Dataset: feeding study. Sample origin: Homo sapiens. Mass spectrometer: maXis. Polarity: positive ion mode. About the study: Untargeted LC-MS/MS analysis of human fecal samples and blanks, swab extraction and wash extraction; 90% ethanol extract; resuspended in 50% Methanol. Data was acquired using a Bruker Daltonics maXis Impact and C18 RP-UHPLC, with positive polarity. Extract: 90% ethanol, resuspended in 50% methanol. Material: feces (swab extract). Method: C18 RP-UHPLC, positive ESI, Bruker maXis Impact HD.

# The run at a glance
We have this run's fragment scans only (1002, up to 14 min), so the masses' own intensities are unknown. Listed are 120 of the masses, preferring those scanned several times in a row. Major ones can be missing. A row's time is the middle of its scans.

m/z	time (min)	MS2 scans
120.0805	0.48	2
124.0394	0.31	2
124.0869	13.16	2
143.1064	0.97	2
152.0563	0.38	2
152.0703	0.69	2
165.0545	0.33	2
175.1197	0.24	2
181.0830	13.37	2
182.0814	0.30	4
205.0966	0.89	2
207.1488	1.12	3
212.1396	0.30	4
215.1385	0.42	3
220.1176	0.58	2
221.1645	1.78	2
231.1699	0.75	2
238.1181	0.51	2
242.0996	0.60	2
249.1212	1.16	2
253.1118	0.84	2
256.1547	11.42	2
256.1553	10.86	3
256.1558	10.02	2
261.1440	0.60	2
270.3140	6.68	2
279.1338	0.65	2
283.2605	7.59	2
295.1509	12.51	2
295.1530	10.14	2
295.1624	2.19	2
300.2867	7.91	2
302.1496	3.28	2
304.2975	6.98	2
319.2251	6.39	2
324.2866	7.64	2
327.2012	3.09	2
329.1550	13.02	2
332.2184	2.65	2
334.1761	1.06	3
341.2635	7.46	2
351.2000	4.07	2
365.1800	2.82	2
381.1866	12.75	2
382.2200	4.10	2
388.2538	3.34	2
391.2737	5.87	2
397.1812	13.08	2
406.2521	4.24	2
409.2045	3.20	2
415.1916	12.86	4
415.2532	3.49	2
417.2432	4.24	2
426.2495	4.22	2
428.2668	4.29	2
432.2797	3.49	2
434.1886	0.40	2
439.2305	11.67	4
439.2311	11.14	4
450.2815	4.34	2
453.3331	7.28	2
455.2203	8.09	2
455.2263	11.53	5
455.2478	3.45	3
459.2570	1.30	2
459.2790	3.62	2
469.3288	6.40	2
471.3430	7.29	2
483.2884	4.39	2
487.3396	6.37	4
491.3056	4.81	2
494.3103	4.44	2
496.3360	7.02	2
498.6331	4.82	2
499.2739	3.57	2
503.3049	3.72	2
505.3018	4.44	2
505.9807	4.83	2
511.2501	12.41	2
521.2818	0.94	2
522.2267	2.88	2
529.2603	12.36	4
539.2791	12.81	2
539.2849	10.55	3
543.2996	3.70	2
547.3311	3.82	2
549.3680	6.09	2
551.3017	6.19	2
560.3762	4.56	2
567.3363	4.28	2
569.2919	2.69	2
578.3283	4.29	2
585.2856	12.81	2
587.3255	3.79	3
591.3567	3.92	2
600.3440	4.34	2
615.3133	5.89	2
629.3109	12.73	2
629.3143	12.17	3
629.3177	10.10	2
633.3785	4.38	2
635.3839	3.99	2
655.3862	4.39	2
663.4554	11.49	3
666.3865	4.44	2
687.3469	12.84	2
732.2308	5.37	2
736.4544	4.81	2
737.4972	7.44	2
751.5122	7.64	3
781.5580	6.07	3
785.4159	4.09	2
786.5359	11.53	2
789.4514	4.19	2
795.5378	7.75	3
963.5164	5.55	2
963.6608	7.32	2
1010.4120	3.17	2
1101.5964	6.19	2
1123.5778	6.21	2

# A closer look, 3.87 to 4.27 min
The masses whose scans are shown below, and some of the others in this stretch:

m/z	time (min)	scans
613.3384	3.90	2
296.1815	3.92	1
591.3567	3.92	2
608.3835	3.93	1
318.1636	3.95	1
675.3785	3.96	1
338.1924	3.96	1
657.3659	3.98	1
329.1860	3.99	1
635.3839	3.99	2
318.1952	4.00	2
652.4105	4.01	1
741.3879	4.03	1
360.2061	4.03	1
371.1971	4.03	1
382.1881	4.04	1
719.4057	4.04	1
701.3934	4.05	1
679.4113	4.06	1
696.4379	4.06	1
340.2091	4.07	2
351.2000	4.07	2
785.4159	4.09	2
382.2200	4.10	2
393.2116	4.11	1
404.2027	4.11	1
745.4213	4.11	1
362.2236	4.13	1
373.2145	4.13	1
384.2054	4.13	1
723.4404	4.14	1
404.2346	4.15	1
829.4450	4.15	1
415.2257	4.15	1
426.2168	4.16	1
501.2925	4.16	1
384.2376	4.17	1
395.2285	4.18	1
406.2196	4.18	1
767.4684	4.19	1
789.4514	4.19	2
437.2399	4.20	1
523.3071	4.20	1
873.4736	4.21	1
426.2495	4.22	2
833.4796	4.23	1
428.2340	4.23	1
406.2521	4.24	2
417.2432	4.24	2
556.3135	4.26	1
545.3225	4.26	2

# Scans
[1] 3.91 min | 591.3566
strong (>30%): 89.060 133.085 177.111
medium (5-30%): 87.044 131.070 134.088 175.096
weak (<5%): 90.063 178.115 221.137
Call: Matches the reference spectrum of HO-PEG13-OH. Formula C26H54O14, ion [M+H]+, structure C(COCCOCCOCCOCCOCCOCCOCCO)OCCOCCOCCOCCOCCO.
Assigned peaks:
  m/z 221.137 C10H21O5+
  m/z 177.111 C8H17O4+
  m/z 175.096 C8H15O4+
  m/z 133.085 C6H13O3+
  m/z 131.070 C6H11O3+
  m/z 89.060 C4H9O2+
  m/z 87.044 C4H7O2+

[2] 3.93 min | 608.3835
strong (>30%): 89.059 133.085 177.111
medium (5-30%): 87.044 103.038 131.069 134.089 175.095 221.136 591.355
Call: Elutes with scan 1, and together they fit one molecule, C26H54O14, as [M+H]+ there and [M+NH4]+ here. Level 3: C26H54O14 | [M+NH4]+ | HO-PEG13-OH or isomer | OCCOCCOCCOCCOCCOCCOCCOCCOCCOCCOCCOCCOCCO.
Assigned peaks:
  m/z 591.355 C26H55O14+ (loss of NH3)
  m/z 221.136 C10H21O5+
  m/z 177.111 C8H17O4+
  m/z 133.085 C6H13O3+
  m/z 89.059 C4H9O2+
  m/z 87.044 C4H7O2+

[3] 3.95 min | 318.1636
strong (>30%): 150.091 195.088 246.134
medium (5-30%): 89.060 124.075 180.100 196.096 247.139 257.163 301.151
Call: Low-mass fragments fit 89.060 C4H9O2+. No confident formula. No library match.

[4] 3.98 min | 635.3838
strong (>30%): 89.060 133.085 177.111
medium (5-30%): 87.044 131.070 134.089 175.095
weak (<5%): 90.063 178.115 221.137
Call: Likely HO-PEG14-OH, OCCOCCOCCOCCOCCOCCOCCOCCOCCOCCOCCOCCOCCOCCO (C28H58O15, [M+H]+). Class: Organooxygen compounds.
Assigned peaks:
  m/z 221.137 C10H21O5+
  m/z 177.111 C8H17O4+
  m/z 175.095 C8H15O4+
  m/z 133.085 C6H13O3+
  m/z 131.070 C6H11O3+
  m/z 89.060 C4H9O2+
  m/z 87.044 C4H7O2+
Chance of each structure for C28H58O15 [M+H]+:
  HO-PEG14-OH, OCCOCCOCCOCCOCCOCCOCCOCCOCCOCCOCCOCCOCCOCCO 82%
  other 18%

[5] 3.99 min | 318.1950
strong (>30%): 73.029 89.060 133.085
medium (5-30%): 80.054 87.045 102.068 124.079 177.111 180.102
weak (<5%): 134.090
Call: Low-mass fragments fit 89.060 C4H9O2+, 87.045 C4H7O2+, 73.029 C3H5O2+. Possible markers: 89.060 (polyethylene glycol unit). No confident formula. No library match.

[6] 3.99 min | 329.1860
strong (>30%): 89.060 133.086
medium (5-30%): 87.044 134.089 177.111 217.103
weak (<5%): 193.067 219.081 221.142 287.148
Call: Low-mass fragments fit 89.060 C4H9O2+, 87.044 C4H7O2+. Possible markers: 89.060 (polyethylene glycol unit). No confident formula. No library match.

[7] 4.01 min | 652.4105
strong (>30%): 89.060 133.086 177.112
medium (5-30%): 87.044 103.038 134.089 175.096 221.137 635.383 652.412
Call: Elutes with scan 4, and the two masses fit one molecule, C28H58O15, as [M+H]+ there and [M+NH4]+ here. Tentative: HO-PEG14-OH (C28H58O15, [M+NH4]+), OCCOCCOCCOCCOCCOCCOCCOCCOCCOCCOCCOCCOCCOCCO, or a close isomer.
Assigned peaks:
  m/z 652.412 C28H62NO15+ (precursor)
  m/z 221.137 C10H21O5+
  m/z 177.112 C8H17O4+
  m/z 175.096 C8H15O4+
  m/z 133.086 C6H13O3+
  m/z 89.060 C4H9O2+
  m/z 87.044 C4H7O2+

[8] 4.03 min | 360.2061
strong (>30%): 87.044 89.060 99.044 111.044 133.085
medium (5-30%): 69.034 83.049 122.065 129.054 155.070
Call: Low-mass fragments fit 89.060 C4H9O2+, 87.044 C4H7O2+. Possible markers: 89.060 (polyethylene glycol unit). No confident formula. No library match.

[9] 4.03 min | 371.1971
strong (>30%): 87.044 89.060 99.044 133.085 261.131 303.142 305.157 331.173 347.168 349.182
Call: Low-mass fragments fit 89.060 C4H9O2+, 87.044 C4H7O2+. Possible markers: 89.060 (polyethylene glycol unit). No confident formula. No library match.

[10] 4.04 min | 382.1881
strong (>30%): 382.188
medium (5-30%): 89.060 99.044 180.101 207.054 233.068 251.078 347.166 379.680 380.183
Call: Tentative composition C19H28NO7+. The call may need more than this one scan.
Assigned peaks:
  m/z 180.101 C10H14NO2+
  m/z 99.044 C5H7O2+
  m/z 89.060 C4H9O2+

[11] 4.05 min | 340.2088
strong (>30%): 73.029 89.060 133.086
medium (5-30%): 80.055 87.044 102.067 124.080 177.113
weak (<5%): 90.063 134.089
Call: Low-mass fragments fit 89.060 C4H9O2+, 87.044 C4H7O2+, 73.029 C3H5O2+. Possible markers: 89.060 (polyethylene glycol unit). Tentative formulas, best first: C18H30NO5+ 0.34. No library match.

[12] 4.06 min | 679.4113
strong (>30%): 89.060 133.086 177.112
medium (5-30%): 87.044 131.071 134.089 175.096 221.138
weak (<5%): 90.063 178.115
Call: [M+H]+ of C30H62O16; best candidate, uncertain: HO-PEG15-OH, OCCOCCOCCOCCOCCOCCOCCOCCOCCOCCOCCOCCOCCOCCOCCO. Class: Organooxygen compounds.
Assigned peaks:
  m/z 221.138 C10H21O5+
  m/z 177.112 C8H17O4+
  m/z 175.096 C8H15O4+
  m/z 133.086 C6H13O3+
  m/z 131.071 C6H11O3+
  m/z 89.060 C4H9O2+
  m/z 87.044 C4H7O2+
Chance of each structure for C30H62O16 [M+H]+:
  HO-PEG15-OH, OCCOCCOCCOCCOCCOCCOCCOCCOCCOCCOCCOCCOCCOCCOCCO 69%
  other 31%

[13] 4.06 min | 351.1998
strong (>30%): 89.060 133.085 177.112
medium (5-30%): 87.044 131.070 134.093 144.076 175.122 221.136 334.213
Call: Low-mass fragments fit 89.060 C4H9O2+, 87.044 C4H7O2+. Possible markers: 89.060 (polyethylene glycol unit). No confident formula. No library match.

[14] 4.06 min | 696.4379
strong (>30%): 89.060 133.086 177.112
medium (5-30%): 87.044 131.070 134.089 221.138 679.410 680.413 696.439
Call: Comes out with scan 12, and together they fit one molecule, C30H62O16, as [M+H]+ there and [M+NH4]+ here. [M+NH4]+ of C30H62O16; probably HO-PEG15-OH, OCCOCCOCCOCCOCCOCCOCCOCCOCCOCCOCCOCCOCCOCCOCCO or a near isomer. This scan alone may not settle the call.
Assigned peaks:
  m/z 696.439 C30H66NO16+ (precursor)
  m/z 679.410 C30H63O16+ (loss of NH3)
  m/z 221.138 C10H21O5+
  m/z 177.112 C8H17O4+
  m/z 133.086 C6H13O3+
  m/z 131.070 C6H11O3+
  m/z 89.060 C4H9O2+
  m/z 87.044 C4H7O2+
Chance of each structure for C30H62O16 [M+NH4]+:
  HO-PEG15-OH, OCCOCCOCCOCCOCCOCCOCCOCCOCCOCCOCCOCCOCCOCCOCCO 39%
  other 61%

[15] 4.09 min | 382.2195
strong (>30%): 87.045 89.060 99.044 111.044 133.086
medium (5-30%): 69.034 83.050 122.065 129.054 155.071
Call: Tentative composition C20H32NO6+. This scan alone may not settle the call.
Assigned peaks:
  m/z 155.071 C8H11O3+
  m/z 133.086 C6H13O3+
  m/z 129.054 C6H9O3+
  m/z 111.044 C6H7O2+
  m/z 99.044 C5H7O2+
  m/z 89.060 C4H9O2+
  m/z 87.045 C4H7O2+
  m/z 83.050 C5H7O+
  m/z 69.034 C4H5O+

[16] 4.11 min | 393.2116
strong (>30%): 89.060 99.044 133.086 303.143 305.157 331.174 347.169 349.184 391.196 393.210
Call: Tentative composition C16H34NaO9+.
Assigned peaks:
  m/z 393.210 C16H34NaO9+ (precursor)
  m/z 347.169 C14H28NaO8+ (loss of C2H6O)
  m/z 133.086 C6H13O3+
  m/z 99.044 C5H7O2+
  m/z 89.060 C4H9O2+

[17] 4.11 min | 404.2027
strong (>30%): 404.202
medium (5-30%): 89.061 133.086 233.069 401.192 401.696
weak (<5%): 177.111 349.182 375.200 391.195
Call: Tentative composition C20H31NNaO6+. This ion alone may not settle the call.
Assigned peaks:
  m/z 177.111 C8H17O4+
  m/z 133.086 C6H13O3+
  m/z 89.061 C4H9O2+

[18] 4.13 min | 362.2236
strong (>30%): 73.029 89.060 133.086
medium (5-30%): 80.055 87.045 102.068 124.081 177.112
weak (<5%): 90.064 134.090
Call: Low-mass fragments fit 89.060 C4H9O2+, 87.045 C4H7O2+, 73.029 C3H5O2+. Possible markers: 89.060 (polyethylene glycol unit). No confident formula. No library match.

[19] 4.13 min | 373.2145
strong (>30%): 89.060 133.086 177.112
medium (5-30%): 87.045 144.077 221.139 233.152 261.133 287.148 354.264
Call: Probably not a sample metabolite as such: magnesium adduct ion, MgC17H35NO4S+.

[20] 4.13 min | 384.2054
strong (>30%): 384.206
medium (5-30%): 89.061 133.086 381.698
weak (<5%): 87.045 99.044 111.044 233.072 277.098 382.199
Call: Low-mass fragments fit 89.061 C4H9O2+, 87.045 C4H7O2+. Possible markers: 89.061 (polyethylene glycol unit). No confident formula. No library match.

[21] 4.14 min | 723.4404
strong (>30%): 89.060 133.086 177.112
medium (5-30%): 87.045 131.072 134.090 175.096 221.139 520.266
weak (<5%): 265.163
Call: [M+H]+ of C32H66O17; best candidate, uncertain: HO-PEG16-OH, OCCOCCOCCOCCOCCOCCOCCOCCOCCOCCOCCOCCOCCOCCOCCOCCO. Class: Organooxygen compounds.
Assigned peaks:
  m/z 265.163 C12H25O6+
  m/z 221.139 C10H21O5+
  m/z 177.112 C8H17O4+
  m/z 175.096 C8H15O4+
  m/z 133.086 C6H13O3+
  m/z 131.072 C6H11O3+
  m/z 89.060 C4H9O2+
  m/z 87.045 C4H7O2+
Chance of each structure for C32H66O17 [M+H]+:
  HO-PEG16-OH, OCCOCCOCCOCCOCCOCCOCCOCCOCCOCCOCCOCCOCCOCCOCCOCCO 69%
  other 31%

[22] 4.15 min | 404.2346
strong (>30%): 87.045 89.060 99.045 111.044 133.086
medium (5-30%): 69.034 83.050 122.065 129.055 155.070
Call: Tentative composition C22H34N3O2S+. The call may need more than this one scan.
Assigned peaks:
  m/z 111.044 C6H7O2+
  m/z 99.045 C5H7O2+
  m/z 87.045 C4H7O2+
  m/z 83.050 C5H7O+
  m/z 69.034 C4H5O+

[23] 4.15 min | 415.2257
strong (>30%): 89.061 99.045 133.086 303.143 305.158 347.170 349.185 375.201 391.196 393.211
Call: Low-mass fragments fit 89.061 C4H9O2+. Possible markers: 89.061 (polyethylene glycol unit). No confident formula. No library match.

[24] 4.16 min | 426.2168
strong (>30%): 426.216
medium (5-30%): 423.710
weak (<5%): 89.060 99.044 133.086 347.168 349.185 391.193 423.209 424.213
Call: Low-mass fragments fit 89.060 C4H9O2+. Possible markers: 89.060 (polyethylene glycol unit). No confident formula. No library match.

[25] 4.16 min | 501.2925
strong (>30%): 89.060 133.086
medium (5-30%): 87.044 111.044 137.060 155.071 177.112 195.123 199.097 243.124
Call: Low-mass fragments fit 89.060 C4H9O2+, 87.044 C4H7O2+. Possible markers: 89.060 (polyethylene glycol unit). Tentative formulas, best first: C22H45O12+ 0.11. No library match.

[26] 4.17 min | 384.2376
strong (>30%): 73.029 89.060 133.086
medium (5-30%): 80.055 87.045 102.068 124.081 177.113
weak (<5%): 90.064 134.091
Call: Low-mass fragments fit 89.060 C4H9O2+, 87.045 C4H7O2+, 73.029 C3H5O2+. Possible markers: 89.060 (polyethylene glycol unit). No confident formula. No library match.

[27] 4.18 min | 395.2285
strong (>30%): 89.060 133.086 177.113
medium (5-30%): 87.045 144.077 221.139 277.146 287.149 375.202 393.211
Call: Probably not a sample metabolite as such: magnesium adduct ion, MgC18H33N3O5+.

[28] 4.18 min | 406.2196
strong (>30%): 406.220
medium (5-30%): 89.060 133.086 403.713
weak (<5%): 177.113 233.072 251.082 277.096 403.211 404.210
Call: Low-mass fragments fit 89.060 C4H9O2+. Possible markers: 89.060 (polyethylene glycol unit). No confident formula. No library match.

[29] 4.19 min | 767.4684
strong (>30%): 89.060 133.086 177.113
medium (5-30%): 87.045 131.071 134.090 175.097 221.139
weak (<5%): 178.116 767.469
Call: [M+H]+ of C34H70O18; best candidate, uncertain: HO-PEG17-OH, OCCOCCOCCOCCOCCOCCOCCOCCOCCOCCOCCOCCOCCOCCOCCOCCOCCO. Class: Organooxygen compounds.
Assigned peaks:
  m/z 767.469 C34H71O18+ (precursor)
  m/z 221.139 C10H21O5+
  m/z 177.113 C8H17O4+
  m/z 175.097 C8H15O4+
  m/z 133.086 C6H13O3+
  m/z 131.071 C6H11O3+
  m/z 89.060 C4H9O2+
  m/z 87.045 C4H7O2+
Chance of each structure for C34H70O18 [M+H]+:
  HO-PEG17-OH, OCCOCCOCCOCCOCCOCCOCCOCCOCCOCCOCCOCCOCCOCCOCCOCCOCCO 54%
  other 46%

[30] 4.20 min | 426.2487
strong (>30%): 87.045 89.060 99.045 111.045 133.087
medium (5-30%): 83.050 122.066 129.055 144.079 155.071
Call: Tentative composition C22H36NO7+. This scan alone may not settle the call.
Assigned peaks:
  m/z 155.071 C8H11O3+
  m/z 144.079 C10H10N+
  m/z 133.087 C6H13O3+
  m/z 129.055 C6H9O3+
  m/z 111.045 C6H7O2+
  m/z 99.045 C5H7O2+
  m/z 89.060 C4H9O2+
  m/z 87.045 C4H7O2+
  m/z 83.050 C5H7O+

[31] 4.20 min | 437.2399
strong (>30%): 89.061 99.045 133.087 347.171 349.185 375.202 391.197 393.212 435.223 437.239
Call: Precursor loses C2H6O to 391.197. Tentative formulas, best first: C20H37O10+ 0.61; C21H33N4O6+ 0.11. The first would be C20H36O10 as [M+H]+. Assuming C20H37O10+: assigned product ions: 393.212 C18H33O9+, 391.197 C18H31O9+, 375.202 C18H31O8+, 349.185 C16H29O8+, 347.171 C16H27O8+, 133.087 C6H13O3+, 99.045 C5H7O2+, 89.061 C4H9O2+. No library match.

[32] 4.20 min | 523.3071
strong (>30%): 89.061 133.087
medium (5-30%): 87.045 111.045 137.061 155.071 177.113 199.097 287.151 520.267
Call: Low-mass fragments fit 89.061 C4H9O2+, 87.045 C4H7O2+. Possible markers: 89.061 (polyethylene glycol unit). Tentative formulas, best first: C29H47O6S+ 0.13; C25H47O11+ 0.11. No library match.

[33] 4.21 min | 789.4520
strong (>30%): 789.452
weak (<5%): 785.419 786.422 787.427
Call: Elutes with scan 29, and the two masses fit one molecule, C34H70O18, as [M+H]+ there and [M+Na]+ here. That would make the ion C34H70NaO18+.

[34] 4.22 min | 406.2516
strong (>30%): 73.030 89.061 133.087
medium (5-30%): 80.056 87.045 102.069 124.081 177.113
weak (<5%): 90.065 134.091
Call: Low-mass fragments fit 89.061 C4H9O2+, 87.045 C4H7O2+, 73.030 C3H5O2+. Possible markers: 89.061 (polyethylene glycol unit). No confident formula. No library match.

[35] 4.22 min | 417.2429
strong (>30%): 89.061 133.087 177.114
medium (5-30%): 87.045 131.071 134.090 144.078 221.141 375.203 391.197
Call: Probably not a sample metabolite as such: magnesium adduct ion, MgC13H37N4O9+.

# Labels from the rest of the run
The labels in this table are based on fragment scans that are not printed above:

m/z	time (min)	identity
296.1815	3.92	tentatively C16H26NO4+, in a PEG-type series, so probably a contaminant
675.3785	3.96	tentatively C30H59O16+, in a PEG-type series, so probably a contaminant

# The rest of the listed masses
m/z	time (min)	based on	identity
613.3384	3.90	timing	probably [M+Na]+ of the molecule that gives 591.3567 (putatively HO-PEG13-OH), usually a lab contaminant
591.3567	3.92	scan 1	putatively HO-PEG13-OH, C26H54O14 [M+H]+, usually a lab contaminant
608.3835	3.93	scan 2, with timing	probably [M+NH4]+ of the molecule that gives 591.3567 (putatively HO-PEG13-OH), usually a lab contaminant
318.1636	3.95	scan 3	unassigned
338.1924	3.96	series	likely a PEG-type polymer or detergent, in a series 44.026 Da apart in neutral mass
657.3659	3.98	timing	probably [M+Na]+ of the molecule that gives 635.3839 (likely HO-PEG14-OH), usually a lab contaminant
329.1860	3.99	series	likely a PEG-type polymer or detergent, in a series 44.026 Da apart in neutral mass
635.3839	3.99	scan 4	likely HO-PEG14-OH, C28H58O15 [M+H]+, usually a lab contaminant
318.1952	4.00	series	likely a PEG-type polymer or detergent, in a series 44.026 Da apart in neutral mass
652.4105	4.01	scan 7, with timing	probably [M+NH4]+ of the molecule that gives 635.3839 (likely HO-PEG14-OH), usually a lab contaminant
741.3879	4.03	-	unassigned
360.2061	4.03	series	likely a PEG-type polymer or detergent, in a series 44.026 Da apart in neutral mass
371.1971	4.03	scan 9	unassigned
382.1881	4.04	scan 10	tentatively C19H28NO7+
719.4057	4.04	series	likely a PEG-type polymer or detergent, in a series 44.026 Da apart in neutral mass
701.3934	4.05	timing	probably [M+Na]+ of the molecule that gives 696.4379 (likely HO-PEG15-OH or an isomer), usually a lab contaminant
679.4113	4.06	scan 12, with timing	probably [M+H]+ of the molecule that gives 696.4379 (likely HO-PEG15-OH or an isomer), usually a lab contaminant
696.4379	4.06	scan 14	likely HO-PEG15-OH or an isomer, C30H62O16 [M+NH4]+, usually a lab contaminant
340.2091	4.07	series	likely a PEG-type polymer or detergent, in a series 44.026 Da apart in neutral mass
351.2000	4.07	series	likely a PEG-type polymer or detergent, in a series 44.026 Da apart in neutral mass
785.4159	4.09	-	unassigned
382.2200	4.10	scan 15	tentatively C20H32NO6+, in a PEG-type series, so probably a contaminant
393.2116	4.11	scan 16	tentatively C16H34NaO9+
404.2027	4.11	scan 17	tentatively C20H31NNaO6+
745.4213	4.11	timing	probably [M+Na]+ of the molecule that gives 723.4404 (tentatively HO-PEG16-OH), usually a lab contaminant
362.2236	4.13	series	likely a PEG-type polymer or detergent, in a series 44.026 Da apart in neutral mass
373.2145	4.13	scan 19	probably a magnesium adduct ion, in a PEG-type series, so probably a contaminant
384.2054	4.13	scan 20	unassigned
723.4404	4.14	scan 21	tentatively HO-PEG16-OH, C32H66O17 [M+H]+, usually a lab contaminant
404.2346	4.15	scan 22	tentatively C22H34N3O2S+
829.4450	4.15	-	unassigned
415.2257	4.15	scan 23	unassigned
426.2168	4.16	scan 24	unassigned
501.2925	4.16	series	likely a PEG-type polymer or detergent, in a series 44.026 Da apart in neutral mass
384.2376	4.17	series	likely a PEG-type polymer or detergent, in a series 44.026 Da apart in neutral mass
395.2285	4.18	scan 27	probably a magnesium adduct ion, in a PEG-type series, so probably a contaminant
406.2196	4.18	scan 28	unassigned
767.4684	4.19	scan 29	tentatively HO-PEG17-OH, C34H70O18 [M+H]+, usually a lab contaminant
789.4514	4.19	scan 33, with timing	probably [M+Na]+ of the molecule that gives 767.4684 (tentatively HO-PEG17-OH), usually a lab contaminant
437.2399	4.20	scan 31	unassigned
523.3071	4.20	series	likely a PEG-type polymer or detergent, in a series 44.026 Da apart in neutral mass
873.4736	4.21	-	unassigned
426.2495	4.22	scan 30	tentatively C22H36NO7+, in a PEG-type series, so probably a contaminant
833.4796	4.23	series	likely a PEG-type polymer or detergent, in a series 44.026 Da apart in neutral mass
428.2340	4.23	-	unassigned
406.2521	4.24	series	likely a PEG-type polymer or detergent, in a series 44.026 Da apart in neutral mass
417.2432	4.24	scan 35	probably a magnesium adduct ion, in a PEG-type series, so probably a contaminant
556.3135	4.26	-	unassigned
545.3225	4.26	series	likely a PEG-type polymer or detergent, in a series 44.026 Da apart in neutral mass

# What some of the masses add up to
- At 3.92 min, 3 masses probably come from one molecule, putatively HO-PEG13-OH (C26H54O14), usually a lab contaminant: 591.3567 [M+H]+, 613.3384 [M+Na]+ and 608.3835 [M+NH4]+.
- At 3.99 min, 3 masses probably come from one molecule, likely HO-PEG14-OH (C28H58O15), usually a lab contaminant: 635.3839 [M+H]+, 657.3659 [M+Na]+ and 652.4105 [M+NH4]+.
- At 4.06 min, 3 masses probably come from one molecule, likely HO-PEG15-OH or an isomer (C30H62O16), usually a lab contaminant: 696.4379 [M+NH4]+, 679.4113 [M+H]+ and 701.3934 [M+Na]+.
- At 4.14 min, 2 masses probably come from one molecule, tentatively HO-PEG16-OH (C32H66O17), usually a lab contaminant: 723.4404 [M+H]+ and 745.4213 [M+Na]+.
- At 4.19 min, 2 masses probably come from one molecule, tentatively HO-PEG17-OH (C34H70O18), usually a lab contaminant: 767.4684 [M+H]+ and 789.4514 [M+Na]+.